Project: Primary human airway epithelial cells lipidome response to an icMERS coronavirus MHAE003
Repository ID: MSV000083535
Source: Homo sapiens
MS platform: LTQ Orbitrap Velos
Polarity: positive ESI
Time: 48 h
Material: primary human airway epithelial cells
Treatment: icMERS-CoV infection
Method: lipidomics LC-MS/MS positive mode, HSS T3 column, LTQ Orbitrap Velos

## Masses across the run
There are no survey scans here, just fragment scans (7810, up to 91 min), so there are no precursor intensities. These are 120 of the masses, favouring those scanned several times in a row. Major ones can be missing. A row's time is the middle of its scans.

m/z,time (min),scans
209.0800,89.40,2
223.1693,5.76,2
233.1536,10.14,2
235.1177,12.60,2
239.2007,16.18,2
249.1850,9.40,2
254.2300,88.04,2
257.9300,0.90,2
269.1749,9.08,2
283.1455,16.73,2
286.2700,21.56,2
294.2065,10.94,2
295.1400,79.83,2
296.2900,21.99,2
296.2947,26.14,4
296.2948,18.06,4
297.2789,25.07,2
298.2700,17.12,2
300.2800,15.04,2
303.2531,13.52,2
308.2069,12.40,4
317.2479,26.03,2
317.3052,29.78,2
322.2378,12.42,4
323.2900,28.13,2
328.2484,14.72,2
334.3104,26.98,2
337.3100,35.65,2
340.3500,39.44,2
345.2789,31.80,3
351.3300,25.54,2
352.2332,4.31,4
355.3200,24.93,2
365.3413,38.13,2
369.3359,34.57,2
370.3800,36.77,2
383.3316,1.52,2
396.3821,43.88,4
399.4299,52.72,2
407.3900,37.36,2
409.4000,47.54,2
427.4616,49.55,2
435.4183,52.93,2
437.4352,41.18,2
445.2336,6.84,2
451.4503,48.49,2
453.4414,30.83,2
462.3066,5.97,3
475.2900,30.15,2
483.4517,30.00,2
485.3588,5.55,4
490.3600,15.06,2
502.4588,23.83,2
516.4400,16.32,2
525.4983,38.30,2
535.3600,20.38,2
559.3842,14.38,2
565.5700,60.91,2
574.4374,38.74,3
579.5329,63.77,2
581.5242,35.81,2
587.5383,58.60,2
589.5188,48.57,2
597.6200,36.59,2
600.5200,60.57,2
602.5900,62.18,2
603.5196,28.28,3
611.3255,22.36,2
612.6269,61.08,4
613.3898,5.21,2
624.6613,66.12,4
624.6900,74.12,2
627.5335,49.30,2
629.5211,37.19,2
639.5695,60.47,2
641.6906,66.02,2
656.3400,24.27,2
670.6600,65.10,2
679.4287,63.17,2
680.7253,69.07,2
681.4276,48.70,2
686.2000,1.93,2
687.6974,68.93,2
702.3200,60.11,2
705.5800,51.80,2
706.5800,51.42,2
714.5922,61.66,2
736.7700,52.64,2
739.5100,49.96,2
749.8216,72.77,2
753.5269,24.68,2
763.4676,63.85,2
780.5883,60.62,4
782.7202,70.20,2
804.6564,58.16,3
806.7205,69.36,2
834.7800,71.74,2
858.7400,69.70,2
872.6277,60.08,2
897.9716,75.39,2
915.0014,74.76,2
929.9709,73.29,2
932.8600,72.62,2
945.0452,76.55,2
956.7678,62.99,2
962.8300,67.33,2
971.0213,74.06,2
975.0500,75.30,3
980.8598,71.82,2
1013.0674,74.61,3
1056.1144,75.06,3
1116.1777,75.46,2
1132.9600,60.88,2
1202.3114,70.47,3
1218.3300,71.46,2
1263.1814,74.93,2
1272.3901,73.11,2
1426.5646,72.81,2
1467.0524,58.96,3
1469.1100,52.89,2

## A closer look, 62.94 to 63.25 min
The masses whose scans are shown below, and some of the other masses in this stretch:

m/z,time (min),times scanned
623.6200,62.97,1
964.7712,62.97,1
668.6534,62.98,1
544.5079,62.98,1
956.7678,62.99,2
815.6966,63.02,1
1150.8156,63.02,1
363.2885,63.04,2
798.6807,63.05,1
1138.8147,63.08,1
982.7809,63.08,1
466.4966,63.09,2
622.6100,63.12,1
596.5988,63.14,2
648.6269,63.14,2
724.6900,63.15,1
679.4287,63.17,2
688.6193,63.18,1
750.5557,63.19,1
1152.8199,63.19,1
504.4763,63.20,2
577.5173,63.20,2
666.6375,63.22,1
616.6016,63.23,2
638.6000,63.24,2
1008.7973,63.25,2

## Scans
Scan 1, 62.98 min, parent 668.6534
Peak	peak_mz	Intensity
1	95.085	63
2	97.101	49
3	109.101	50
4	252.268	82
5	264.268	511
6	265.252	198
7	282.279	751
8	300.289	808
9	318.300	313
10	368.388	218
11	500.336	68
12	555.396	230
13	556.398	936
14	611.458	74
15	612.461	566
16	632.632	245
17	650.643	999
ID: A weak lead: Cer 42:0;O3, C42H85NO4, [M+H]+. (p = 0.52).
Peaks: 650.643: C42H84NO3+ (H2O lost) | 632.632: C42H82NO2+ (2 H2O lost) | 368.388: C24H50NO+ | 318.300: C18H40NO3+ | 300.289: C18H38NO2+ | 282.279: C18H36NO+ | 265.252: C18H33O+ | 264.268: C18H34N+ | 252.268: C17H34N+ | 109.101: C8H13+ | 97.101: C7H13+ | 95.085: C7H11+

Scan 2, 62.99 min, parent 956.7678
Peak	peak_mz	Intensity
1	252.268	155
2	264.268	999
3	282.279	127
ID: Ion formula probably C62H102NO6+. A better scan would help confirm this. (p = 0.75).
Peaks: 282.279: C18H36NO+ | 264.268: C18H34N+ | 252.268: C17H34N+

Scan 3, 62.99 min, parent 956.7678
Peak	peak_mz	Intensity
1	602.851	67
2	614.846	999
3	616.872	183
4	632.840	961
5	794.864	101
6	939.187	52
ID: Ion formula probably C62H102NO6+. Much of the strong signal is not assigned to this ion.

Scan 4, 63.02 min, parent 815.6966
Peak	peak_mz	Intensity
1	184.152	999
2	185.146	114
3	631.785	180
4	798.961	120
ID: Ion formula probably C47H96N2O6P+. A better scan would help confirm this. Much of the strong signal is not assigned to this ion.

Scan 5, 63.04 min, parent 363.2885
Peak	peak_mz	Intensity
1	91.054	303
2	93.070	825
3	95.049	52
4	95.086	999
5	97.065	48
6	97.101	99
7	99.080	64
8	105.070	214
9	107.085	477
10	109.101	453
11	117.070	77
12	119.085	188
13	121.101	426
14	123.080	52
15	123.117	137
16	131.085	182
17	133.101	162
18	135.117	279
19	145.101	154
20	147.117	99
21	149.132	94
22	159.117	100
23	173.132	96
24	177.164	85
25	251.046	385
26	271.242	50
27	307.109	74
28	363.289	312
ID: [M+H-H2O]+ of MG 20:3, C23H40O4. (p = 0.92).
Peaks: 363.289: C23H39O3+ precursor | 271.242: C20H31+ (C3H8O3 lost) | 177.164: C13H21+ (C10H18O3 lost) | 173.132: C13H17+ (C10H22O3 lost) | 159.117: C12H15+ | 149.132: C11H17+ | 147.117: C11H15+ | 145.101: C11H13+ | 135.117: C10H15+ | 133.101: C10H13+ | 131.085: C10H11+ | 123.117: C9H15+ | 123.080: C8H11O+ | 121.101: C9H13+ | 119.085: C9H11+ | 117.070: C9H9+ | 109.101: C8H13+ | 107.085: C8H11+ | 105.070: C8H9+ | 99.080: C6H11O+ | 97.101: C7H13+ | 97.065: C6H9O+ | 95.086: C7H11+ | 95.049: C6H7O+ | 93.070: C7H9+ | 91.054: C7H7+

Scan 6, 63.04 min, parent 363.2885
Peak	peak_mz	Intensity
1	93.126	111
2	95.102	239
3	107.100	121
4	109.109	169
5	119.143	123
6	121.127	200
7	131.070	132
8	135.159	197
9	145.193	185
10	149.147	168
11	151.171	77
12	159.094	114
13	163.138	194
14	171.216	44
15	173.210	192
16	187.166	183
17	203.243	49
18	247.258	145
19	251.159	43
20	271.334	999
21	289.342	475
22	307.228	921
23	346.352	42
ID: Ion formula C23H39O3+; adduct and structure open. A better scan would help confirm this. Much of the strong signal is not assigned to this ion.

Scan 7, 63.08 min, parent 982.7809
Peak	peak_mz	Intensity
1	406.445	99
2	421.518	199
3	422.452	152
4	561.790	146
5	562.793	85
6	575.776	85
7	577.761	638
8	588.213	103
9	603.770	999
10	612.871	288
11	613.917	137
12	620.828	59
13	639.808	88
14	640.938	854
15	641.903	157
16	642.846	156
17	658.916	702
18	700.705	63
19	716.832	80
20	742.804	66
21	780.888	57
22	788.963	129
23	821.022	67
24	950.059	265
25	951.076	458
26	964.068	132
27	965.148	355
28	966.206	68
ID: Ion formula probably C64H104NO6+. A better scan would help confirm this. Much of the strong signal is not assigned to this ion.

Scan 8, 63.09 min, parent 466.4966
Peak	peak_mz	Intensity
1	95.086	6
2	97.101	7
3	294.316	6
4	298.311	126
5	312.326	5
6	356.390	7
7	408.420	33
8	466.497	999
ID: Ion formula C31H64NO+; adduct and structure open. (p = 0.97).
Peaks: 466.497: C31H64NO+ precursor | 408.420: C27H54NO+ (C4H10 lost) | 356.390: C23H50NO+ (C8H14 lost) | 312.326: C20H42NO+ (C11H22 lost) | 298.311: C19H40NO+ (C12H24 lost) | 294.316: C20H40N+ (C11H24O lost) | 97.101: C7H13+ | 95.086: C7H11+

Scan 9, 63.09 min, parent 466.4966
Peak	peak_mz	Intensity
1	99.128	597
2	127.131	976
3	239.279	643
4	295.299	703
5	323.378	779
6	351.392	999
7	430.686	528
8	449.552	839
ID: Ion formula probably C31H64NO+.

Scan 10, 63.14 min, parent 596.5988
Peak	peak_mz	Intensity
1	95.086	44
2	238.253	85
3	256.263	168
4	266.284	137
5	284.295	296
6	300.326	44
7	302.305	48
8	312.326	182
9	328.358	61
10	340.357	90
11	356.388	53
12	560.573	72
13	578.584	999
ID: Probably Cer 38:0;O2, C38H77NO3, as [M+H]+. (p = 0.81).
Peaks: 578.584: C38H76NO2+ (H2O lost) | 560.573: C38H74NO+ (2 H2O lost) | 356.388: C23H50NO+ | 340.357: C22H46NO+ | 328.358: C21H46NO+ | 312.326: C20H42NO+ | 302.305: C18H40NO2+ | 300.326: C19H42NO+ | 284.295: C18H38NO+ | 266.284: C18H36N+ | 256.263: C16H34NO+ | 238.253: C16H32N+ | 95.086: C7H11+

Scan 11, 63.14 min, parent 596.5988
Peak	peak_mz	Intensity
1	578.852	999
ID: Ion formula C38H78NO3+; adduct and structure open. A better scan would help confirm this.

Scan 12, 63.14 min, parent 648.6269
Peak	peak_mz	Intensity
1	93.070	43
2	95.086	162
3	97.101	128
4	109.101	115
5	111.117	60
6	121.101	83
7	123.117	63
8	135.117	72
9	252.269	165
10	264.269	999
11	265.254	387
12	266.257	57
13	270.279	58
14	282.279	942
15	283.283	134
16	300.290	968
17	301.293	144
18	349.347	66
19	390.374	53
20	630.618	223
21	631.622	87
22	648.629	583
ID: Fragments are those of a ceramide. Mass fits Cer 18:1;O2/24:1, C42H81NO3, as [M+H]+. Double-bond positions are not determined.
Peaks: 648.629: C42H82NO3+ precursor | 630.618: C42H80NO2+ (H2O lost) | 390.374: C26H48NO+ | 349.347: C24H45O+ | 300.290: C18H38NO2+ | 282.279: C18H36NO+ | 270.279: C17H36NO+ | 265.254: C18H33O+ | 264.269: C18H34N+ | 252.269: C17H34N+ | 135.117: C10H15+ | 123.117: C9H15+ | 121.101: C9H13+ | 111.117: C8H15+ | 109.101: C8H13+ | 97.101: C7H13+ | 95.086: C7H11+ | 93.070: C7H9+

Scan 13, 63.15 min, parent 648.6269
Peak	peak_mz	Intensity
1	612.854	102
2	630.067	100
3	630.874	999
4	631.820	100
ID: Likely inorganic or metal-containing ion. (p = 0.80)

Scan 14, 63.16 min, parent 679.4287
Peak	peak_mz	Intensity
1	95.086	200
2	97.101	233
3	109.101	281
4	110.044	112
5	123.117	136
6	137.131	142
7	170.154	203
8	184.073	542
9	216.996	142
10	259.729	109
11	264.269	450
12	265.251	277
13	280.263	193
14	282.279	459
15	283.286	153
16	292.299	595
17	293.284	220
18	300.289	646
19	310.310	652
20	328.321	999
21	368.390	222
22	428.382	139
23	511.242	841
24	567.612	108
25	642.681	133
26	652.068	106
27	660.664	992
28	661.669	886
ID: Low-mass fragments fit 123.117 C9H15+, 109.101 C8H13+, 97.101 C7H13+, 95.086 C7H11+.

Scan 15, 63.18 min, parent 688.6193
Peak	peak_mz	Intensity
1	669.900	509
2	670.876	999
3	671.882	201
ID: Likely inorganic or metal-containing ion. A better scan would help confirm this. (p = 0.78)

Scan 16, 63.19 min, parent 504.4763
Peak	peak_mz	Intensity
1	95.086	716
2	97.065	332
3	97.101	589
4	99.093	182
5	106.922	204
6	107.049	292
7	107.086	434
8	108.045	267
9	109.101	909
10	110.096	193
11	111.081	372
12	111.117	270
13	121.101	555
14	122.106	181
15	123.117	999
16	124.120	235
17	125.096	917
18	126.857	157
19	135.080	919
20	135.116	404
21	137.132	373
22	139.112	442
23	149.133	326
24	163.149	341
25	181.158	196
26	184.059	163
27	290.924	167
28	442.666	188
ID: Ion formula probably C33H62NO2+. (p = 0.63).
Peaks: 181.158: C12H21O+ | 163.149: C12H19+ | 149.133: C11H17+ | 139.112: C9H15O+ | 137.132: C10H17+ | 135.116: C10H15+ | 135.080: C9H11O+ | 125.096: C8H13O+ | 123.117: C9H15+ | 121.101: C9H13+ | 111.117: C8H15+ | 111.081: C7H11O+ | 110.096: C7H12N+ | 109.101: C8H13+ | 108.045: C6H6NO+ | 107.086: C8H11+ | 107.049: C7H7O+ | 97.101: C7H13+ | 97.065: C6H9O+ | 95.086: C7H11+

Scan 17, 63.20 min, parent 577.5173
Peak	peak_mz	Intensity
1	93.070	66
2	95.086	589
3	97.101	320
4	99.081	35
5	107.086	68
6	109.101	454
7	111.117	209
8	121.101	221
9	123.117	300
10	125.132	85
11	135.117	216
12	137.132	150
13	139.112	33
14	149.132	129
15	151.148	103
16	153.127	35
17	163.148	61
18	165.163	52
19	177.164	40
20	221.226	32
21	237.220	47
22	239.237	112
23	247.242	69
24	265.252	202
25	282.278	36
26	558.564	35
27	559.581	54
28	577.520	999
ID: Ion formula C37H69O4+; adduct and structure open. (p = 1.00). Class: Glycerolipids.
Peaks: 577.520: C37H69O4+ precursor | 265.252: C18H33O+ | 247.242: C18H31+ | 239.237: C16H31O+ | 237.220: C16H29O+ | 221.226: C16H29+ | 177.164: C13H21+ | 165.163: C12H21+ | 163.148: C12H19+ | 153.127: C10H17O+ | 151.148: C11H19+ | 149.132: C11H17+ | 139.112: C9H15O+ | 137.132: C10H17+ | 135.117: C10H15+ | 125.132: C9H17+ | 123.117: C9H15+ | 121.101: C9H13+ | 111.117: C8H15+ | 109.101: C8H13+ | 107.086: C8H11+ | 99.081: C6H11O+ | 97.101: C7H13+ | 95.086: C7H11+ | 93.070: C7H9+

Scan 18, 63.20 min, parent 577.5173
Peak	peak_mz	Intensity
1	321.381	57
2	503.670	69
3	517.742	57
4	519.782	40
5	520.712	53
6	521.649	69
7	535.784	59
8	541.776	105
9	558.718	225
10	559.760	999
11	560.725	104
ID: Ion formula C37H69O4+; adduct and structure open. A better scan would help confirm this.

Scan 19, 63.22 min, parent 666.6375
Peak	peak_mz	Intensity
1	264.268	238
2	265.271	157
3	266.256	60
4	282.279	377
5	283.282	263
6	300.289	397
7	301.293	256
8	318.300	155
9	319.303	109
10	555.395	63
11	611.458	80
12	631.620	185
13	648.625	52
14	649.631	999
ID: Ion formula C42H84NO4+; adduct and structure open.

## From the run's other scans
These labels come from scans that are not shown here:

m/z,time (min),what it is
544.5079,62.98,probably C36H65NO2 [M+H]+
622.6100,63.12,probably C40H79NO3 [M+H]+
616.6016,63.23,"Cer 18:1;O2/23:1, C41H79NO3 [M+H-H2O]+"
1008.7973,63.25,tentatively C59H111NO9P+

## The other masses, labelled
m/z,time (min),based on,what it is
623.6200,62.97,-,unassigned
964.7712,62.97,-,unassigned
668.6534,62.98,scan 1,"tentatively Cer 42:0;O3, C42H85NO4 [M+H]+"
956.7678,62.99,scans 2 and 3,tentatively C62H102NO6+
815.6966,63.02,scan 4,tentatively C47H96N2O6P+ (the spectrum may be mixed)
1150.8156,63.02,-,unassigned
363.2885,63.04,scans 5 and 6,"MG 20:3, C23H40O4 [M+H-H2O]+"
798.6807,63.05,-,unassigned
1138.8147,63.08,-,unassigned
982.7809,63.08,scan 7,tentatively C64H104NO6+ (the spectrum may be mixed)
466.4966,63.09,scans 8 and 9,C31H64NO+
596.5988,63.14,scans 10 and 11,"likely Cer 38:0;O2, C38H77NO3 [M+H]+"
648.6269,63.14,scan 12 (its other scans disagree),"Cer 18:1;O2/24:1, C42H81NO3 [M+H]+"
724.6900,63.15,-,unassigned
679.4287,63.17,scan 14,unassigned
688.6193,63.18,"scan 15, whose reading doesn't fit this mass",unassigned
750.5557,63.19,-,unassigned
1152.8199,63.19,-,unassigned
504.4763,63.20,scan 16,tentatively C33H62NO2+
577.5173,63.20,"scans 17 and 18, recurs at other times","C37H69O4+ (perhaps background, or a peak's tail)"
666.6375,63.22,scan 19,probably C42H84NO4+
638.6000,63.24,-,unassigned